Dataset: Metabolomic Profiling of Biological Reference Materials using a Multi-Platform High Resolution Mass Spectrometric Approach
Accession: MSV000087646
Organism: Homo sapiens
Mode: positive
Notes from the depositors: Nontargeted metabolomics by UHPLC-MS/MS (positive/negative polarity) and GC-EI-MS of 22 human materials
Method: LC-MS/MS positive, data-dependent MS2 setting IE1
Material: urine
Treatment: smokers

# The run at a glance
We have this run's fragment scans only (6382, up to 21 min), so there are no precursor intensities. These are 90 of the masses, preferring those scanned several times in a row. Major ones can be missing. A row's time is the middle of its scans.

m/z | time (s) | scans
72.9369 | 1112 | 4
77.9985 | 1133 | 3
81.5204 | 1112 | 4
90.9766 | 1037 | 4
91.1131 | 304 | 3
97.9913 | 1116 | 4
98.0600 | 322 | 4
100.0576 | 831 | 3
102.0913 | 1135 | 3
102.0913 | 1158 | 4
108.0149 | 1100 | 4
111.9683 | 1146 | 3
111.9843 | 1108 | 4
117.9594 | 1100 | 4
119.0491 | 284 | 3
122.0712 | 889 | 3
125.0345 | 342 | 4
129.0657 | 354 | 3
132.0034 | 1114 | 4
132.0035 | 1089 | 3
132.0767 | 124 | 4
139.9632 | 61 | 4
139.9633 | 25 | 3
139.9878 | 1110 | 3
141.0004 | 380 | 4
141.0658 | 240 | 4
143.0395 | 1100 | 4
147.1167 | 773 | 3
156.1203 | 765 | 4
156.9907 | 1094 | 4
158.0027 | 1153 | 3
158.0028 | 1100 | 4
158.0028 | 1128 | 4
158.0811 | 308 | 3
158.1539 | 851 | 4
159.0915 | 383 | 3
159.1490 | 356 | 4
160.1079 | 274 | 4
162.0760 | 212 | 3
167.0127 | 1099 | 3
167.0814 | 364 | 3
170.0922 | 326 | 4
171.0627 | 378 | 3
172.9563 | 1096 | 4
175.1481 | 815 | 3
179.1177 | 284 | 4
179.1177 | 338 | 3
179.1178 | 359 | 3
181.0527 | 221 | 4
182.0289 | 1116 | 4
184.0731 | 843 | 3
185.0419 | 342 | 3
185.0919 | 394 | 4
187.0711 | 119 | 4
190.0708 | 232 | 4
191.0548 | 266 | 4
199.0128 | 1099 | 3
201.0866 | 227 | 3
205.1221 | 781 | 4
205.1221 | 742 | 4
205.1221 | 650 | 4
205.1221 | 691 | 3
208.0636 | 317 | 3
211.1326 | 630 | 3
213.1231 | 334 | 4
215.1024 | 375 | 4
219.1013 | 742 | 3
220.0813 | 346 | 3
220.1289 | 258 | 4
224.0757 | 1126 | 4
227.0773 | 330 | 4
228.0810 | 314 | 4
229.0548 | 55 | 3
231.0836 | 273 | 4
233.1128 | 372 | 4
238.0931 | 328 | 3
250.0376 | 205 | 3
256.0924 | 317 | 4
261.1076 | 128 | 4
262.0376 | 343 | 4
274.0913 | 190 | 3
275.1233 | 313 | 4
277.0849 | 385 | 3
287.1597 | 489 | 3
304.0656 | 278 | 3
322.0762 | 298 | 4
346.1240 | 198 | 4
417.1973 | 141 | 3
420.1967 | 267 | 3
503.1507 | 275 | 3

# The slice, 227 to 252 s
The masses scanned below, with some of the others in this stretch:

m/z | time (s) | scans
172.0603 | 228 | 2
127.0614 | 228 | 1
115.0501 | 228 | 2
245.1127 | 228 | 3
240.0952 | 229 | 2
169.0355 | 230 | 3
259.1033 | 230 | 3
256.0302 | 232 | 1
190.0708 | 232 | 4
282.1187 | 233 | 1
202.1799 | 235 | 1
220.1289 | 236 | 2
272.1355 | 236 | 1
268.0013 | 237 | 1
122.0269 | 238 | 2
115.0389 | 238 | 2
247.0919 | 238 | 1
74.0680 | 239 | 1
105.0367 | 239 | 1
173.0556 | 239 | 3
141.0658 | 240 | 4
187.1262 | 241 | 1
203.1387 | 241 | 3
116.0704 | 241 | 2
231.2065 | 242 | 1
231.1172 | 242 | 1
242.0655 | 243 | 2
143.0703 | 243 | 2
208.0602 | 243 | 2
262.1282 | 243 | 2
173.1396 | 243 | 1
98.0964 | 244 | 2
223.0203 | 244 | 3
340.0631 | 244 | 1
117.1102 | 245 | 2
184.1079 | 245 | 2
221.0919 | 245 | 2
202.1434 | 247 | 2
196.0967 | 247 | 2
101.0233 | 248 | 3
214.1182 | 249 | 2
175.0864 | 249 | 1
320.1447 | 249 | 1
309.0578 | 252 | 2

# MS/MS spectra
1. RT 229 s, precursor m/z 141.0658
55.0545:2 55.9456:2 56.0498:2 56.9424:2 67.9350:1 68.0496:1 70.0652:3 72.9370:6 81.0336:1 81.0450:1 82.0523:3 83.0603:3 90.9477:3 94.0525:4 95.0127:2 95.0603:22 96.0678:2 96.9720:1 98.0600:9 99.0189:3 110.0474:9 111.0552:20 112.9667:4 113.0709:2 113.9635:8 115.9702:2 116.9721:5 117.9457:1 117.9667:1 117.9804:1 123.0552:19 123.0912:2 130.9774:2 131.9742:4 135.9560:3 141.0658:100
Likely formula C6H8N2O2 ([M+H]+, ion C6H9N2O2+). (p = 0.85).
Fragment ions:
- 55.0545 C4H7+ loss of C2H2N2O2
- 56.0498 C3H6N+ loss of C3H3NO2
- 68.0496 C4H6N+ loss of C2H3NO2
- 70.0652 C4H8N+ loss of C2HNO2
- 81.0336 C5H5O+ loss of CH4N2O
- 81.0450 C4H5N2+ loss of C2H4O2
- 83.0603 C4H7N2+ loss of C2H2O2
- 94.0525 C5H6N2+•
- 95.0127 C5H3O2+ loss of CH6N2
- 95.0603 C5H7N2+ loss of CH2O2
- 98.0600 C5H8NO+ loss of HNCO
- 99.0189 C3H3N2O2+ loss of C3H6
- 110.0474 C5H6N2O+•
- 111.0552 C5H7N2O+ loss of CH2O
- 113.0709 C5H9N2O+ loss of CO
- 123.0552 C6H7N2O+ loss of H2O
- 141.0658 precursor

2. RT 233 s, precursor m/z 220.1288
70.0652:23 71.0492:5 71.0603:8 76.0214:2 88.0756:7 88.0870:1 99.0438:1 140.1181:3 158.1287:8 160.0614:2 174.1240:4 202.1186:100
Likely formula C8H17N3O4 ([M+H]+, ion C8H18N3O4+). (p = 0.91). Likely class: Carboxylic acids and derivatives.
Fragment ions:
- 70.0652 C4H8N+
- 71.0492 C4H7O+
- 71.0603 C3H7N2+
- 88.0756 C4H10NO+
- 158.1287 C7H16N3O+ loss of CH2O3
- 202.1186 C8H16N3O3+ loss of H2O

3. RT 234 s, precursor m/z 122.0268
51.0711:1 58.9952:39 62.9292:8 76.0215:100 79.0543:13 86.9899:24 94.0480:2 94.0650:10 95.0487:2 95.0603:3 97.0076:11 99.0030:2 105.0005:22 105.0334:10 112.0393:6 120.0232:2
C3H7NO2S, seen as [M+H]+. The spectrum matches Cysteine, C(=O)(O)C(N)CS (MSI level 2). Class: Carboxylic acids and derivatives.
Fragment ions:
- 58.9952 C2H3S+ loss of CH5NO2
- 76.0215 C2H6NS+ loss of CH2O2
- 86.9899 C3H3OS+ loss of H2O + NH3
- 105.0005 C3H5O2S+ loss of NH3

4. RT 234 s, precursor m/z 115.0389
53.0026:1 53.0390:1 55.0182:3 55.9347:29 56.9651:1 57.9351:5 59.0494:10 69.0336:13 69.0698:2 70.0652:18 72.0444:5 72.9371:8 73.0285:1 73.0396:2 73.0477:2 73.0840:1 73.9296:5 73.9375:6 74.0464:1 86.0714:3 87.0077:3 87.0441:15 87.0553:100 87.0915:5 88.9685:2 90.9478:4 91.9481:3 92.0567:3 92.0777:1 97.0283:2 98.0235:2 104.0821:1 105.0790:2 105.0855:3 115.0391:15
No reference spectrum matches. Formula: undetermined. Mass differences fit CO to 87.0441, CH2O2 to 69.0336. Small ions: 87.0441 C4H7O2+, 69.0336 C4H5O+, 59.0494 C3H7O+.

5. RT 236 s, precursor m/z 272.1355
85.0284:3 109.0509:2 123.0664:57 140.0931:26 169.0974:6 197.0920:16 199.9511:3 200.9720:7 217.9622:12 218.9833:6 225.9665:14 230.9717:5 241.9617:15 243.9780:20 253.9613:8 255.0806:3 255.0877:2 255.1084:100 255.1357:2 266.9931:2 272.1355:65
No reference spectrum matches. Tentative formulas, best first: C10H18N5O4+ 0.80. The first would be C10H17N5O4 as [M+H]+. Assuming C10H18N5O4+: fragments: 255.1084 C10H15N4O4+, 197.0920 C9H13N2O3+, 169.0974 C8H13N2O2+, 140.0931 C5H10N5+, 123.0664 C5H7N4+. Mass differences fit NH3 to 255.1084, C5H8O4 to 140.0931.

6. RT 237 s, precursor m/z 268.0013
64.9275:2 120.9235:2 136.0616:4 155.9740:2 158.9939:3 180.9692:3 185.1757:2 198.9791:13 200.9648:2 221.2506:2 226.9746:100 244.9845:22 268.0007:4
Reads as inorganic or metal-containing ion. (p = 0.80)

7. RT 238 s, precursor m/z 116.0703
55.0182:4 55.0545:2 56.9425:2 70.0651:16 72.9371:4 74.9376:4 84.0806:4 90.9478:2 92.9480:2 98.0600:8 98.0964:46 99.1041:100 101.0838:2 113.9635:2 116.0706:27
Likely formula C5H9NO2 ([M+H]+, ion C5H10NO2+).

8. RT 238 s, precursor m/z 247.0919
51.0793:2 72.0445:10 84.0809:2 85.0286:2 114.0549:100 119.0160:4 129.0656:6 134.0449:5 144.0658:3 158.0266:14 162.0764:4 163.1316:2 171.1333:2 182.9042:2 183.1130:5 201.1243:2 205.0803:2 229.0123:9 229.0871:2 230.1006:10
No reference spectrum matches. Tentative formulas, best first: C9H15N2O6+ 0.55. The first would be C9H14N2O6 as [M+H]+. Assuming C9H15N2O6+: assigned ions: 134.0449 C4H8NO4+, 129.0656 C5H9N2O2+, 114.0549 C5H8NO2+, 72.0445 C3H6NO+.

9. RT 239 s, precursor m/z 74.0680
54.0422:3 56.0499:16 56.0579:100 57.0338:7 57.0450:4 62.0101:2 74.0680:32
The ion is C4H9O+. The selected precursor is its M+1 isotope peak.

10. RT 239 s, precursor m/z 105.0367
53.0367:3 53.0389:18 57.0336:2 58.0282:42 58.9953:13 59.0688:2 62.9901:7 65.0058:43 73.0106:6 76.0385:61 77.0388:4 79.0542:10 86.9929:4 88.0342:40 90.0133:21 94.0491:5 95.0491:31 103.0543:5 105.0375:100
Likely formula C4H8OS ([M+H]+, ion C4H9OS+). A better scan would help confirm this. (p = 0.84).
Fragment ions:
- 53.0389 C4H5+
- 58.9953 C2H3S+ loss of C2H6O
- 62.9901 CH3OS+ loss of C3H6
- 65.0058 CH5OS+ loss of C3H4
- 73.0106 C3H5S+ loss of CH4O
- 105.0375 precursor

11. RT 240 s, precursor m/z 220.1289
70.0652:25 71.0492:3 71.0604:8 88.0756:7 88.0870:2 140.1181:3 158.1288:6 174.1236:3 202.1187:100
Likely formula C8H17N3O4 ([M+H]+, ion C8H18N3O4+). (p = 0.91). Likely class: Carboxylic acids and derivatives.
Fragment ions:
- 70.0652 C4H8N+
- 71.0604 C3H7N2+
- 88.0756 C4H10NO+
- 158.1288 C7H16N3O+ loss of CH2O3
- 202.1187 C8H16N3O3+ loss of H2O

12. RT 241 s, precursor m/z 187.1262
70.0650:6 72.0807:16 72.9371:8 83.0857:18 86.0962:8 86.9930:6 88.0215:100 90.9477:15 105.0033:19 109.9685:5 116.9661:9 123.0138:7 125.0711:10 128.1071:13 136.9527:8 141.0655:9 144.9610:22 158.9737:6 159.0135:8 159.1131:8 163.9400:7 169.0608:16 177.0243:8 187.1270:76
Ion formula probably C9H19N2S+. (p = 0.57).
Structure candidates for C9H18N2S [M+H]+, most likely first:
- 3-cyclohexyl-1,1-dimethylthiourea, CN(C)C(=S)NC1CCCCC1 32%
- other 68%
Fragment ions:
- 70.0650 C4H8N+
- 72.0807 C4H10N+
- 83.0857 C6H11+
- 86.0962 C5H12N+
- 88.0215 C3H6NS+ loss of C6H13N
- 187.1270 precursor

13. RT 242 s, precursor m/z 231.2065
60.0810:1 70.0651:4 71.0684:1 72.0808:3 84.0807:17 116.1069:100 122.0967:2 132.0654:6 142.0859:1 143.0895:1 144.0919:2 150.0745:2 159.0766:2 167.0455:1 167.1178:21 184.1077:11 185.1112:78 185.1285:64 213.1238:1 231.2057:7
Ion formula probably C12H27N2O2+. This ion alone may not settle the call.

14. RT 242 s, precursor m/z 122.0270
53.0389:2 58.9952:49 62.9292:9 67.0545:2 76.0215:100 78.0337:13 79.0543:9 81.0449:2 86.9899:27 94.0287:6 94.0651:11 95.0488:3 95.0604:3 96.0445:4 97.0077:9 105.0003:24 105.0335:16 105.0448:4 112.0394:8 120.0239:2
The ion is C3H8NO2S+. Possibly formed in the source. (p = 0.94).
Fragment ions:
- 58.9952 C2H3S+ loss of CH5NO2
- 76.0215 C2H6NS+ loss of CH2O2
- 86.9899 C3H3OS+ loss of H2O + NH3
- 105.0003 C3H5O2S+ loss of NH3

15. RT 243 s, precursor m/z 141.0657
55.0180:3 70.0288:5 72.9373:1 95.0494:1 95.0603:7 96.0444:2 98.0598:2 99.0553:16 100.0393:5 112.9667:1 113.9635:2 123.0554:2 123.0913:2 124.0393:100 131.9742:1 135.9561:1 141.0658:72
The ion is C6H9N2O2+. (p = 1.00).
Fragment ions:
- 70.0288 C3H4NO+ loss of C3H5NO
- 95.0603 C5H7N2+ loss of CH2O2
- 99.0553 C4H7N2O+ loss of C2H2O
- 100.0393 C4H6NO2+ loss of C2H3N
- 124.0393 C6H6NO2+ loss of NH3
- 141.0658 precursor

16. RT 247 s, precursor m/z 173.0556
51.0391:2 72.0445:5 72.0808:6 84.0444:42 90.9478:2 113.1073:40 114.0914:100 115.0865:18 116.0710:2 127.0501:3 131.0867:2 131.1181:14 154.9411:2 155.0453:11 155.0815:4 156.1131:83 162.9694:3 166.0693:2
The ion is C6H9N2O4+. Possibly formed in the source. Some main peaks are unassigned, so the spectrum may be mixed.

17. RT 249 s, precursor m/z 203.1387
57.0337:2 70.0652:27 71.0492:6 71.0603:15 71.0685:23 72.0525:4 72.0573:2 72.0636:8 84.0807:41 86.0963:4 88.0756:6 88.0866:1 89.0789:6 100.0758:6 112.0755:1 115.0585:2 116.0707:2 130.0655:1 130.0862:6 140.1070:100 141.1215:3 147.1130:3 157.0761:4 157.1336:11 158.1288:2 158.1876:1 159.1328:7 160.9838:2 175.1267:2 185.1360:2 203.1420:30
Likely formula C9H18N2O3 ([M+H]+, ion C9H19N2O3+). (p = 0.96). Likely class: Carboxylic acids and derivatives.
Fragment ions:
- 70.0652 C4H8N+
- 71.0492 C4H7O+
- 71.0603 C3H7N2+
- 84.0807 C5H10N+
- 88.0756 C4H10NO+
- 100.0758 C5H10NO+
- 130.0862 C6H12NO2+ loss of C3H7NO
- 140.1070 C8H14NO+ loss of CH5NO2
- 157.1336 C8H17N2O+ loss of CH2O2

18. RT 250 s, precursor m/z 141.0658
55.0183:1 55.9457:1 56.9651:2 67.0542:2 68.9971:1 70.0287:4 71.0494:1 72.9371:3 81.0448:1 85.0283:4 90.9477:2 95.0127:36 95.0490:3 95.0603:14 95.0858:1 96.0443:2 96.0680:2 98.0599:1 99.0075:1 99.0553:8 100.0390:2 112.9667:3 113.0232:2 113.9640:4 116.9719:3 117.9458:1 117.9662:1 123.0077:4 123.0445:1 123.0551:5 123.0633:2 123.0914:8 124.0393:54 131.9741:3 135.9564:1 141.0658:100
Likely formula C6H8N2O2 ([M+H]+, ion C6H9N2O2+). (p = 0.92).
Fragment ions:
- 70.0287 C3H4NO+ loss of C3H5NO
- 85.0283 C4H5O2+ loss of C2H4N2
- 95.0127 C5H3O2+ loss of CH6N2
- 95.0603 C5H7N2+ loss of CH2O2
- 99.0553 C4H7N2O+ loss of C2H2O
- 123.0551 C6H7N2O+ loss of H2O
- 124.0393 C6H6NO2+ loss of NH3
- 141.0658 precursor

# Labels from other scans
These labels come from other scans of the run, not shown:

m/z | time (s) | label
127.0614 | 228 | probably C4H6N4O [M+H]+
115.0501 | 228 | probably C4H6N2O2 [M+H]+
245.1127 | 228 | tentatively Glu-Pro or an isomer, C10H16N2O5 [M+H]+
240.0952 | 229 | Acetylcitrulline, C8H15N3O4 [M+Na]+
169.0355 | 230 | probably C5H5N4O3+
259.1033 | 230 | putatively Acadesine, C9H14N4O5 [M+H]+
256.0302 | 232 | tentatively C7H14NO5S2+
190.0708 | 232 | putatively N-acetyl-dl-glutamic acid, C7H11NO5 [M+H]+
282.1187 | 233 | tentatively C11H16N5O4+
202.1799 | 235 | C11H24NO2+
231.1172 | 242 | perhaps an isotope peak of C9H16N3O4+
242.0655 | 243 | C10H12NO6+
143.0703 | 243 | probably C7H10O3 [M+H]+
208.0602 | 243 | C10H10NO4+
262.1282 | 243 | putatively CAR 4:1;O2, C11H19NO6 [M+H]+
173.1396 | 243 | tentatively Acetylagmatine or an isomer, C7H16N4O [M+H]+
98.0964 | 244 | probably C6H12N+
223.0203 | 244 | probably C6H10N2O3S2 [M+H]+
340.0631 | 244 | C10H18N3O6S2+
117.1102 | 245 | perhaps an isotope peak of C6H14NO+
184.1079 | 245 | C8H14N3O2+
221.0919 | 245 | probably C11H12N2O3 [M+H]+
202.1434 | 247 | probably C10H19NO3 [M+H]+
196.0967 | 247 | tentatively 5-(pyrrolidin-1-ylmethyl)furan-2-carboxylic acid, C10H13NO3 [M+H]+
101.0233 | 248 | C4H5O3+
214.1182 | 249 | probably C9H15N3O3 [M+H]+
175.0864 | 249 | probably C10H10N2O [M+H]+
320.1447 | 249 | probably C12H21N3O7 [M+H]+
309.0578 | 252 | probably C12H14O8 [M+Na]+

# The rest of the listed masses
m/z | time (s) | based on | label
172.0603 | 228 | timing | probably [M+H-H2O]+ of the molecule that gives 190.0708 (putatively N-acetyl-dl-glutamic acid)
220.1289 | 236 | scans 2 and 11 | probably C8H17N3O4 [M+H]+
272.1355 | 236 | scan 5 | unassigned
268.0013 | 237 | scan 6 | probably an inorganic or metal-containing ion
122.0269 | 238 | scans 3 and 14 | putatively Cysteine, C3H7NO2S [M+H]+
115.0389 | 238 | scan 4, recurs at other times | unassigned (perhaps background, or a peak's tail)
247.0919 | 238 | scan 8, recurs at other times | unassigned (perhaps background, or a peak's tail)
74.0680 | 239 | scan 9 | perhaps an isotope peak of C4H9O+
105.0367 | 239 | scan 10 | probably C4H8OS [M+H]+
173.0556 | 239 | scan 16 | probably C6H9N2O4+ (the spectrum may be mixed)
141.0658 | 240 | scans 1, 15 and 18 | probably C6H8N2O2 [M+H]+
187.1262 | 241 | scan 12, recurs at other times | tentatively C9H19N2S+ (perhaps background, or a peak's tail)
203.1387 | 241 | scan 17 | probably C9H18N2O3 [M+H]+
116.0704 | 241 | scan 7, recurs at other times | probably C5H9NO2 [M+H]+ (perhaps background, or a peak's tail)
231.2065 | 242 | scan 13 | tentatively C12H27N2O2+

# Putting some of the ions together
- At 232 s, 2 masses probably come from one molecule, putatively N-acetyl-dl-glutamic acid (C7H11NO5): 190.0708 [M+H]+ and 172.0603 [M+H-H2O]+.